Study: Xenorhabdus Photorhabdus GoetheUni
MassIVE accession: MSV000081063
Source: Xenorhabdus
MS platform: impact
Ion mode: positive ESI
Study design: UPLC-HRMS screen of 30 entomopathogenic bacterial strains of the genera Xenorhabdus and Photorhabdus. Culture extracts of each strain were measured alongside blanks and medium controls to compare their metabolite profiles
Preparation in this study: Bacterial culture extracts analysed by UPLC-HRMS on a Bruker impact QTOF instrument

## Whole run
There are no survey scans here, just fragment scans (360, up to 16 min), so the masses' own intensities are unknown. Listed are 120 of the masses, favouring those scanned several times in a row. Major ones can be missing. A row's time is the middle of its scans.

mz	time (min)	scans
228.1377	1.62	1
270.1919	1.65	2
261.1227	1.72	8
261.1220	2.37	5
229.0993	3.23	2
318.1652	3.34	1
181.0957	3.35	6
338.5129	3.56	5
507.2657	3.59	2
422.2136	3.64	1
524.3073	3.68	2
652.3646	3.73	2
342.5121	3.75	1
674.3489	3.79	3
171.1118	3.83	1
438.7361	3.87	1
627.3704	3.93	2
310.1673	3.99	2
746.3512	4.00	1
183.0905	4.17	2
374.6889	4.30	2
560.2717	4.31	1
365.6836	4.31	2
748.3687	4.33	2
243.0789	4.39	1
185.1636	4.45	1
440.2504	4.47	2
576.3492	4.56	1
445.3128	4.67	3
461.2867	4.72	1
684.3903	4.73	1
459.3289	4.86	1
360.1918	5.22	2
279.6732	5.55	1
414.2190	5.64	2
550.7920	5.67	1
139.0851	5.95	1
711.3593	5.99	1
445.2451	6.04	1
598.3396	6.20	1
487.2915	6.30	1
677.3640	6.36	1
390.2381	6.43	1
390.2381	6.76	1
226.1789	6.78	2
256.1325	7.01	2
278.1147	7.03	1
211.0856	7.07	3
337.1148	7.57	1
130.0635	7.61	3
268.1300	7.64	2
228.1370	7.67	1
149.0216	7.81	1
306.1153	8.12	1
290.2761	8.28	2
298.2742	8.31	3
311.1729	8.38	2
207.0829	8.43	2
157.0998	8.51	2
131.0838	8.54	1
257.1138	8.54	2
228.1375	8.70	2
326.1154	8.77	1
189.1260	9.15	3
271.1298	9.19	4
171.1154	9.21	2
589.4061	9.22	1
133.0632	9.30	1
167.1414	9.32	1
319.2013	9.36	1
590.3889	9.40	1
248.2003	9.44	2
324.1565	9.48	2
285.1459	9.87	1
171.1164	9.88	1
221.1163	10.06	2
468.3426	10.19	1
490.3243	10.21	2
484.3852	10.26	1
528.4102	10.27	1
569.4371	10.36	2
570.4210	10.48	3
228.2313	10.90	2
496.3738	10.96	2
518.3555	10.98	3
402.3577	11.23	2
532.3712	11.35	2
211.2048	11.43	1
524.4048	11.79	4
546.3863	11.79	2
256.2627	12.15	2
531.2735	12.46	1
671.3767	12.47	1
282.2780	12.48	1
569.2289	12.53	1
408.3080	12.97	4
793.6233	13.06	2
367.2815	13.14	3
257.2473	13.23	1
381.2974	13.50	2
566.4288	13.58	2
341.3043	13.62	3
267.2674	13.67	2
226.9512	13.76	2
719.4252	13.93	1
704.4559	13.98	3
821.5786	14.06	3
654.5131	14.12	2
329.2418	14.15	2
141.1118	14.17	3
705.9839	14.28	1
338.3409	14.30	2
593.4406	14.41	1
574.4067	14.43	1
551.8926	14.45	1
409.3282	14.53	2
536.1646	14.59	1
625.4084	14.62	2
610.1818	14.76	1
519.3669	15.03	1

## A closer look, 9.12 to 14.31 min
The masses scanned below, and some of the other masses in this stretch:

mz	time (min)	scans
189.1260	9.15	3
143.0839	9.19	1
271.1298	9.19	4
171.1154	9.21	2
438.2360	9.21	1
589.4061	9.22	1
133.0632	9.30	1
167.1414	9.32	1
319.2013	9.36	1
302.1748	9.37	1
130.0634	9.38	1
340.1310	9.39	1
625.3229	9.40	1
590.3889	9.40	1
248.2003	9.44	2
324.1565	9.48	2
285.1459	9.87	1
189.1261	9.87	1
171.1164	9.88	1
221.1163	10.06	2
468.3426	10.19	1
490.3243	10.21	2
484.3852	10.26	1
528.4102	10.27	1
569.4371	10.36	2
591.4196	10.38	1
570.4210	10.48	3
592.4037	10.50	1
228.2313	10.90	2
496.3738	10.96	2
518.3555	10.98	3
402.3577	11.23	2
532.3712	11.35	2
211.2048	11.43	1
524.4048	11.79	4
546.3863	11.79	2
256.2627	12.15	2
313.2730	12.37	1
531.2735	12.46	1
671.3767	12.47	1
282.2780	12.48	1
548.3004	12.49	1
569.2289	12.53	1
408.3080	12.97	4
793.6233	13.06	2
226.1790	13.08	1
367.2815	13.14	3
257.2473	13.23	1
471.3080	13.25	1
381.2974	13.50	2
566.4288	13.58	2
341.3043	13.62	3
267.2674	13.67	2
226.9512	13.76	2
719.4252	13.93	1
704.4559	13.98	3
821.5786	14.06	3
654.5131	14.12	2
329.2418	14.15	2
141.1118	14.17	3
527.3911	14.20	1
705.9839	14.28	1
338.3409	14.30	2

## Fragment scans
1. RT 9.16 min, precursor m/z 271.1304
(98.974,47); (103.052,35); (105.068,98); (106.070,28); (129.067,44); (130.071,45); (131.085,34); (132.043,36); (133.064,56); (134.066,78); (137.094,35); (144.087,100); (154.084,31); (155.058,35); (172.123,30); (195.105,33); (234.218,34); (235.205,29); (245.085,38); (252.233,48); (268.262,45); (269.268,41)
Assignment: Unassigned.

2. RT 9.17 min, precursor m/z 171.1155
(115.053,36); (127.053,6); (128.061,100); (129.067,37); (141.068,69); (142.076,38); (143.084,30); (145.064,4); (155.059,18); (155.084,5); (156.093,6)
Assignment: Composition C13H15+; not identified further.
Peaks:
155.084 C12H11+ (CH4 lost)
143.084 C11H11+ (C2H4 lost)
141.068 C11H9+ (C2H6 lost)
129.067 C10H9+ (C3H6 lost)
127.053 C10H7+ (C3H8 lost)
115.053 C9H7+ (C4H8 lost)

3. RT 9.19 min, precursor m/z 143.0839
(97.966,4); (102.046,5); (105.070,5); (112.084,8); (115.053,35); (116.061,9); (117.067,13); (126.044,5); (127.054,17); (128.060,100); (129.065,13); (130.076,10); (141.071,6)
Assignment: Composition C11H11+; not identified further. May be an in-source fragment.
Peaks:
127.054 C10H7+ (CH4 lost)
117.067 C9H9+ (C2H2 lost)
115.053 C9H7+ (C2H4 lost)
105.070 C8H9+ (C3H2 lost)

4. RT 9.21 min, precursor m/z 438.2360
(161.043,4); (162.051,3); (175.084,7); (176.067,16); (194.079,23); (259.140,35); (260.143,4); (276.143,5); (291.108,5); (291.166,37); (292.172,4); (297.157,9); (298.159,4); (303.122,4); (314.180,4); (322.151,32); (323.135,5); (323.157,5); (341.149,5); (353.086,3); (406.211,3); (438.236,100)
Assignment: Tentative formulas, best first: C25H32N3O4+, score 0.28.

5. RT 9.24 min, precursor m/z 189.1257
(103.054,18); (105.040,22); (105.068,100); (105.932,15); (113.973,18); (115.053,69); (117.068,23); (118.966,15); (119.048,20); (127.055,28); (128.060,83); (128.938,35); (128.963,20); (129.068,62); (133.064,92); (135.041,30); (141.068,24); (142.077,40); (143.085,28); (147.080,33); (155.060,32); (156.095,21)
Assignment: Composition C13H17O+; not identified further.
Peaks:
147.080 C10H11O+ (C3H6 lost)
143.085 C11H11+ (C2H6O lost)
141.068 C11H9+
133.064 C9H9O+ (C4H8 lost)
129.068 C10H9+ (C3H8O lost)
119.048 C8H7O+ (C5H10 lost)
117.068 C9H9+ (C4H8O lost)
115.053 C9H7+ (C4H10O lost)
105.068 C8H9+ (C5H8O lost)
103.054 C8H7+ (C5H10O lost)

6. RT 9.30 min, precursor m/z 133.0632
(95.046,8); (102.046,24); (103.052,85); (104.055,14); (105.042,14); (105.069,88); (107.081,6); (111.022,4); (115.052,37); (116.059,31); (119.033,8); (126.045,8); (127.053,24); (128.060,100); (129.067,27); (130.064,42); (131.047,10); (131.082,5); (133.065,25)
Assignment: C9H9O+; most likely C9H8O as [M+H]+. No structure assigned.

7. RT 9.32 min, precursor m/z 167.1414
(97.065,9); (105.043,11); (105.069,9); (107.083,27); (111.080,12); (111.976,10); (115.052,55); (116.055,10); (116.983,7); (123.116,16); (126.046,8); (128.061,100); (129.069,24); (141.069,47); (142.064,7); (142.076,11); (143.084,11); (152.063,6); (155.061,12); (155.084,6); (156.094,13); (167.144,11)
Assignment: Ion formula probably C11H19O+. This scan alone may not settle the call. Some main peaks are unassigned, so the spectrum may be mixed.

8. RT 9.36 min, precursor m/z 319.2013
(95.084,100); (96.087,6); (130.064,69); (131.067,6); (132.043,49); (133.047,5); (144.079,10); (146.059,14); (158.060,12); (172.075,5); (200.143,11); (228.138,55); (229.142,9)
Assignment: Neutral losses: C3H9NO2 to 228.138. Tentative formulas, best first: C18H27N2O3+, score 0.22.

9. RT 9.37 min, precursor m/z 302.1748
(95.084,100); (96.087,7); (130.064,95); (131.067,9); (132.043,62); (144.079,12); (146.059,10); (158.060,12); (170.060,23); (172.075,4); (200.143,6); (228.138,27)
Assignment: Tentative formulas, best first: C18H24NO3+, score 0.73. The first would be C18H23NO3 as [M+H]+. Under C18H24NO3+: fragments: 228.138 C15H18NO+, 200.143 C14H18N+, 172.075 C11H10NO+, 170.060 C11H8NO+, 158.060 C10H8NO+, 146.059 C9H8NO+, 144.079 C10H10N+, 132.043 C8H6NO+, 130.064 C9H8N+, 95.084 C7H11+.

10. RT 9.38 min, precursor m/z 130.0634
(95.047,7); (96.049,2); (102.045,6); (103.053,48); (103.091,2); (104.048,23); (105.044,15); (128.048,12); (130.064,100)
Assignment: Ion formula probably C9H8N+. May be an in-source fragment.
Peaks:
130.064 C9H8N+ (precursor)
104.048 C7H6N+ (C2H2 lost)
103.053 C8H7+ (HCN lost)

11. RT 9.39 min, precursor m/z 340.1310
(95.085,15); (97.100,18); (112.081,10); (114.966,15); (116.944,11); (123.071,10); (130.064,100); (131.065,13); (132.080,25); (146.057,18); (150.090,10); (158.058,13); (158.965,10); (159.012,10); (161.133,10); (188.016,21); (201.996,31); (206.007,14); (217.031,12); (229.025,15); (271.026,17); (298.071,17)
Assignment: By mass alone: 97.100 C7H13+, 95.085 C7H11+.

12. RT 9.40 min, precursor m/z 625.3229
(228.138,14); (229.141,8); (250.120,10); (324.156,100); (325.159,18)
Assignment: Ion formula probably C36H46N2NaO6+.
Peaks:
228.138 C15H18NO+

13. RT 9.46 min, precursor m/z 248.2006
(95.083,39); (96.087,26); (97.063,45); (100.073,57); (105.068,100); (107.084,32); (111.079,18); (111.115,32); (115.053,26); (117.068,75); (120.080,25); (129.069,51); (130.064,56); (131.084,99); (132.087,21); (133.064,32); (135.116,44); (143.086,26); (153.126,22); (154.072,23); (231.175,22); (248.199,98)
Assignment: Tentatively 10-phenyldecanamide, NC(=O)CCCCCCCCCc1ccccc1 (C16H25NO, [M+H]+). Likely class: Benzene and substituted derivatives.
Peaks:
248.199 C16H26NO+ (precursor)
153.126 C10H17O+ (C6H9N lost)
135.116 C10H15+
133.064 C9H9O+
131.084 C10H11+
130.064 C9H8N+
129.069 C10H9+
120.080 C8H10N+
117.068 C9H9+
115.053 C9H7+
111.115 C8H15+
111.079 C7H11O+
107.084 C8H11+
105.068 C8H9+
97.063 C6H9O+
95.083 C7H11+
Possible structures for C16H25NO [M+H]+ (probability):
10-phenyldecanamide, NC(=O)CCCCCCCCCc1ccccc1, p=0.64
not listed, p=0.36

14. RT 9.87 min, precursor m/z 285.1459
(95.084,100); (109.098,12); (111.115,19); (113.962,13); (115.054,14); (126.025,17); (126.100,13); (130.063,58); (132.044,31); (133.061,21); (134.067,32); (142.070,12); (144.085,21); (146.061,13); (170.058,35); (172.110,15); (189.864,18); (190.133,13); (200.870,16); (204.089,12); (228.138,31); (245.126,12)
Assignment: By mass alone: 111.115 C8H15+.

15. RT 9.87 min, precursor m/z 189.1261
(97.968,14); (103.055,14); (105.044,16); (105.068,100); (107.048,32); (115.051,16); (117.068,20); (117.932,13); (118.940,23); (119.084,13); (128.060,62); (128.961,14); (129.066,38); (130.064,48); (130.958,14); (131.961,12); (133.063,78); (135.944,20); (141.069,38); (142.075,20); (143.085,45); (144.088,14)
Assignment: Composition C13H17O+; not identified further.
Peaks:
143.085 C11H11+ (C2H6O lost)
141.069 C11H9+
133.063 C9H9O+ (C4H8 lost)
119.084 C9H11+ (C4H6O lost)
117.068 C9H9+ (C4H8O lost)
107.048 C7H7O+ (C6H10 lost)
105.068 C8H9+ (C5H8O lost)

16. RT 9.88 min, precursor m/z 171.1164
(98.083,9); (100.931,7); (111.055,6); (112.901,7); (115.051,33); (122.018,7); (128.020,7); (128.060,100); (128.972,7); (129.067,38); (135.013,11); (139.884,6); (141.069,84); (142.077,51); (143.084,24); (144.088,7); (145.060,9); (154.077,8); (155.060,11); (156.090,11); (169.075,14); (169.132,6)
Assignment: Composition C13H15+; not identified further.
Peaks:
143.084 C11H11+ (C2H4 lost)
141.069 C11H9+ (C2H6 lost)
129.067 C10H9+ (C3H6 lost)
115.051 C9H7+ (C4H8 lost)

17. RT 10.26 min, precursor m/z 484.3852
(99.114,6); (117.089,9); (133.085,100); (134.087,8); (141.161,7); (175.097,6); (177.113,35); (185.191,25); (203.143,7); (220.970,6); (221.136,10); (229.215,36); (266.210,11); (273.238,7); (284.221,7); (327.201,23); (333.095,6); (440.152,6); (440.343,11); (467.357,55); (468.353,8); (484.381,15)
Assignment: Composition C24H54NO8+; not identified further. Likely class: Organooxygen compounds.
Peaks:
484.381 C24H54NO8+ (precursor)
468.353 C23H50NO8+ (CH4 lost)
467.357 C24H51O8+ (NH3 lost)
327.201 C14H31O8+
266.210 C16H28NO2+
229.215 C14H29O2+
221.136 C10H21O5+
203.143 C14H19O+
175.097 C8H15O4+
141.161 C10H21+
133.085 C6H13O3+
117.089 C6H13O2+
99.114 C7H15+

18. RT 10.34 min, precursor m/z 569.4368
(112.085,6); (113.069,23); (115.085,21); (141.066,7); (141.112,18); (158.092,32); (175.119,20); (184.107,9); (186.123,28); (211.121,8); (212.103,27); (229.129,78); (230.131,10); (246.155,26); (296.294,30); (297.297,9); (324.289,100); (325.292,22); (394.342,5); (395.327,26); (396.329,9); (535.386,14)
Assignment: C29H57N6O5+; most likely C29H56N6O5 as [M+H]+. No structure assigned.
Peaks:
535.386 C28H51N6O4+
324.289 C20H38NO2+
296.294 C19H38NO+
211.121 C14H15N2+
184.107 C8H14N3O2+
141.112 C6H13N4+
141.066 C6H9N2O2+
115.085 C5H11N2O+
113.069 C5H9N2O+
112.085 C5H10N3+

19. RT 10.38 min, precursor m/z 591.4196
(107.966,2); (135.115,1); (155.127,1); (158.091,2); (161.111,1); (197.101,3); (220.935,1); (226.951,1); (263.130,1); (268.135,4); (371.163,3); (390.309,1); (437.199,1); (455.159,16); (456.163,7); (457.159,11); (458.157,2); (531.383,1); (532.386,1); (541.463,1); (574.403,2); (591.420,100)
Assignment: Elutes with scan 18, and the two masses fit one molecule, C29H56N6O5, as [M+H]+ there and [M+Na]+ here. So this ion is probably C29H56N6NaO5+.

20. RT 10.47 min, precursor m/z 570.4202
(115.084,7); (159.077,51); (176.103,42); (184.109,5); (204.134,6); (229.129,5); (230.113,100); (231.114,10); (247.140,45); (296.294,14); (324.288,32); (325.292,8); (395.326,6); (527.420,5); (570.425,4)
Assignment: C29H56N5O6+; most likely C29H55N5O6 as [M+H]+. No structure assigned.
Peaks:
324.288 C20H38NO2+
296.294 C19H38NO+
184.109 C13H14N+
115.084 C5H11N2O+

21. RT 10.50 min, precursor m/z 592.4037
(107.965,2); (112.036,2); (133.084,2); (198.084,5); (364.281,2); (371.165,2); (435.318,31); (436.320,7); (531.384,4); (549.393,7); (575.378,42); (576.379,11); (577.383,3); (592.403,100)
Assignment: Appears at about the same time as scan 20, and together they fit one molecule, C29H55N5O6, as [M+H]+ there and [M+Na]+ here. That would make the ion C29H55N5NaO6+.
Peaks:
592.403 C29H55N5NaO6+ (precursor)
575.378 C29H52N4NaO6+ (NH3 lost)
549.393 C28H54N4NaO5+ (HNCO lost)
531.384 C28H52N4NaO4+ (CH3NO2 lost)
112.036 C3H7NNaO2+

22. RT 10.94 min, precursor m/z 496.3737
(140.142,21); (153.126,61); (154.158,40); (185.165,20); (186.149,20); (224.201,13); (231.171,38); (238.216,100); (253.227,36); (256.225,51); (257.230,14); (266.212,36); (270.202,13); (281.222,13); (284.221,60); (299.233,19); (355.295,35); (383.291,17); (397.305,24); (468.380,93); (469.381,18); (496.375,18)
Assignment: Putatively Xefoampeptide B (C27H49N3O5, [M+H]+): CCCCCCCC1CC(=O)NC(CC(C)C)C(=O)NC(CC(C)C)C(=O)NC(C(C)C)C(=O)O1 No standard was run, so an isomer is possible. Compound class: Peptidomimetics.
Peaks:
496.375 C27H50N3O5+ (precursor)
468.380 C26H50N3O4+ (CO lost)
299.233 C16H31N2O3+
284.221 C16H30NO3+
281.222 C16H29N2O2+
266.212 C16H28NO2+
256.225 C15H30NO2+
253.227 C15H29N2O+
238.216 C15H28NO+
186.149 C10H20NO2+
185.165 C10H21N2O+
154.158 C10H20N+
153.126 C10H17O+
140.142 C9H18N+

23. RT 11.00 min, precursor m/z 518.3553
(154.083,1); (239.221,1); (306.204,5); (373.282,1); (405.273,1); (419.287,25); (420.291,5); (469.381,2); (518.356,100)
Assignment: Appears at about the same time as scan 22, and together they fit one molecule, C27H49N3O5, as [M+H]+ there and [M+Na]+ here. The ion is then C27H49N3NaO5+.

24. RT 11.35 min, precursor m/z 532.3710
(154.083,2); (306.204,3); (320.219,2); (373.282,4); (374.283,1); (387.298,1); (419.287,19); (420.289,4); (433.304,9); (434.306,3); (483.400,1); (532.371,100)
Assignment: C28H51N3NaO5+; most likely C28H51N3O5 as [M+Na]+. No structure assigned.

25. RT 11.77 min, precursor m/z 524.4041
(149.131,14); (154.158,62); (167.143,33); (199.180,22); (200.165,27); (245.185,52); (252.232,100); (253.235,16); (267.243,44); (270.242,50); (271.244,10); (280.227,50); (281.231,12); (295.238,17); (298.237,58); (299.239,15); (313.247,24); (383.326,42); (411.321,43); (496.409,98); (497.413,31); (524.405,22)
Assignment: [M+H]+ of Xefoampeptide E (C29H53N3O5); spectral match. CCCCCCCCC1CC(=O)NC(CC(C)C)C(=O)NC(CC(C)C)C(=O)NC(CC(C)C)C(=O)O1 Regioisomers cannot be ruled out by MS2.
Peaks:
524.405 C29H54N3O5+ (precursor)
496.409 C28H54N3O4+ (CO lost)
313.247 C17H33N2O3+
298.237 C17H32NO3+
295.238 C17H31N2O2+
280.227 C17H30NO2+
270.242 C16H32NO2+
267.243 C16H31N2O+
252.232 C16H30NO+
200.165 C11H22NO2+
199.180 C11H23N2O+
167.143 C11H19O+
154.158 C10H20N+
149.131 C11H17+

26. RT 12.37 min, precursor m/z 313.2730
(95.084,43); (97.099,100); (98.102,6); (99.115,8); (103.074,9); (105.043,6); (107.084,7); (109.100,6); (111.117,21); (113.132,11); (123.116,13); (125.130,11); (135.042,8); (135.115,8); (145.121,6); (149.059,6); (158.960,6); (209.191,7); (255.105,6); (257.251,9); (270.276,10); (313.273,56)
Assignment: Composition C19H37O3+; not identified further.
Peaks:
313.273 C19H37O3+ (precursor)
145.121 C8H17O2+
135.115 C10H15+
125.130 C9H17+
123.116 C9H15+
113.132 C8H17+
111.117 C8H15+
109.100 C8H13+
107.084 C8H11+
103.074 C5H11O2+
99.115 C7H15+
97.099 C7H13+
95.084 C7H11+

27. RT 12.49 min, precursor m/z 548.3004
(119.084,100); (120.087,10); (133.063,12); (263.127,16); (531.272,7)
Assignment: Formula only (level 4): ion C22H42N7O9+; adduct uncertain.
Peaks:
531.272 C22H39N6O9+ (NH3 lost)
133.063 C9H9O+
119.084 C9H11+

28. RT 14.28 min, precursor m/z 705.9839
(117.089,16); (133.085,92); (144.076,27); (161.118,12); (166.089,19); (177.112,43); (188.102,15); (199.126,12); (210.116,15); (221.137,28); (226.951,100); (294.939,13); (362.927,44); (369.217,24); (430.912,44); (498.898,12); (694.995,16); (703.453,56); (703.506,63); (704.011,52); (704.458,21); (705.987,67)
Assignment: Unknown.

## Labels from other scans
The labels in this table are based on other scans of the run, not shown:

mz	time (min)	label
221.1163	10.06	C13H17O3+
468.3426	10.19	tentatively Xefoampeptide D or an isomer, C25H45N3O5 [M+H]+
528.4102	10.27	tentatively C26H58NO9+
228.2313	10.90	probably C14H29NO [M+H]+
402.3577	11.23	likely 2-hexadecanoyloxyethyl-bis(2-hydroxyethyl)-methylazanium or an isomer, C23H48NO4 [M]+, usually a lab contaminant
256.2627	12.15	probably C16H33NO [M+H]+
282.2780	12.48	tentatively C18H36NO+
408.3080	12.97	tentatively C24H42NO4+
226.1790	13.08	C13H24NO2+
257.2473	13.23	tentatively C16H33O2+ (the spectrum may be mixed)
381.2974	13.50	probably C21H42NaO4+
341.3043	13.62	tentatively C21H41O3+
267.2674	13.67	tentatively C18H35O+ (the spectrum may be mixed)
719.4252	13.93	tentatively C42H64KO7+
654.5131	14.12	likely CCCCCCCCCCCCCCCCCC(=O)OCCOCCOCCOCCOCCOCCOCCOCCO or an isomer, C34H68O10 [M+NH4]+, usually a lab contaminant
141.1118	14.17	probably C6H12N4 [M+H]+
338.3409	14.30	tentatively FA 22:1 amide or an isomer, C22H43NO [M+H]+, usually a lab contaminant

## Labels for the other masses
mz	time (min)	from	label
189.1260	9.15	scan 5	C13H17O+
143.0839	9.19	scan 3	probably C11H11+
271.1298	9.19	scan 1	unknown
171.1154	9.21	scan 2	C13H15+
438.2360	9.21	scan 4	unknown
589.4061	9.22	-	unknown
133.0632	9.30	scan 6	probably C9H8O [M+H]+
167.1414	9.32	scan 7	tentatively C11H19O+ (the spectrum may be mixed)
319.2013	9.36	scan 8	unknown
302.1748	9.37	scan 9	unknown
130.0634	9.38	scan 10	tentatively C9H8N+
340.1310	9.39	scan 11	unknown
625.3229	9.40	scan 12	tentatively C36H46N2NaO6+
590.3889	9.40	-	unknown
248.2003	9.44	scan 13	tentatively 10-phenyldecanamide, C16H25NO [M+H]+
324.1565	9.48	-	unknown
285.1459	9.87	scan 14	unknown
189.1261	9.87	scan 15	C13H17O+
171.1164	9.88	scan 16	C13H15+
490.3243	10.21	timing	probably [M+Na]+ of the molecule that gives 468.3426 (tentatively Xefoampeptide D or an isomer)
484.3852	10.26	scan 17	C24H54NO8+
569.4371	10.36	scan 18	probably C29H56N6O5 [M+H]+
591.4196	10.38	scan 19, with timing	probably [M+Na]+ of the molecule that gives 569.4371 (C29H56N6O5)
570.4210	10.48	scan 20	probably C29H55N5O6 [M+H]+
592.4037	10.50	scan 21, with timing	probably [M+Na]+ of the molecule that gives 570.4210 (C29H55N5O6)
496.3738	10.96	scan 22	putatively Xefoampeptide B or an isomer, C27H49N3O5 [M+H]+
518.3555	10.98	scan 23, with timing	probably [M+Na]+ of the molecule that gives 496.3738 (putatively Xefoampeptide B or an isomer)
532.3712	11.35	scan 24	probably C28H51N3O5 [M+Na]+
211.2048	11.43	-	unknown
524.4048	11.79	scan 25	putatively Xefoampeptide E or an isomer, C29H53N3O5 [M+H]+
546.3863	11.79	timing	probably [M+Na]+ of the molecule that gives 524.4048 (putatively Xefoampeptide E or an isomer)
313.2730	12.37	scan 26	C19H37O3+
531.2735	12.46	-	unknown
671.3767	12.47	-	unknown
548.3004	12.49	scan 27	C22H42N7O9+
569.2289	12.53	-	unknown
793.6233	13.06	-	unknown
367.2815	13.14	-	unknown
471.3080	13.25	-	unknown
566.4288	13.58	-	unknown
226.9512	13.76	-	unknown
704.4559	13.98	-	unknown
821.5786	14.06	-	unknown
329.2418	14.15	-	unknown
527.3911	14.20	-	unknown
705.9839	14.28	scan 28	unknown

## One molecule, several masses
- At 10.19 min, 2 masses probably come from one molecule, tentatively Xefoampeptide D or an isomer (C25H45N3O5): 468.3426 [M+H]+ and 490.3243 [M+Na]+.
- At 10.36 min, 2 masses probably come from one molecule, C29H56N6O5: 569.4371 [M+H]+ and 591.4196 [M+Na]+.
- At 10.48 min, 2 masses probably come from one molecule, C29H55N5O6: 570.4210 [M+H]+ and 592.4037 [M+Na]+.
- At 10.96 min, 2 masses probably come from one molecule, putatively Xefoampeptide B or an isomer (C27H49N3O5): 496.3738 [M+H]+ and 518.3555 [M+Na]+.
- At 11.79 min, 2 masses probably come from one molecule, putatively Xefoampeptide E or an isomer (C29H53N3O5): 524.4048 [M+H]+ and 546.3863 [M+Na]+.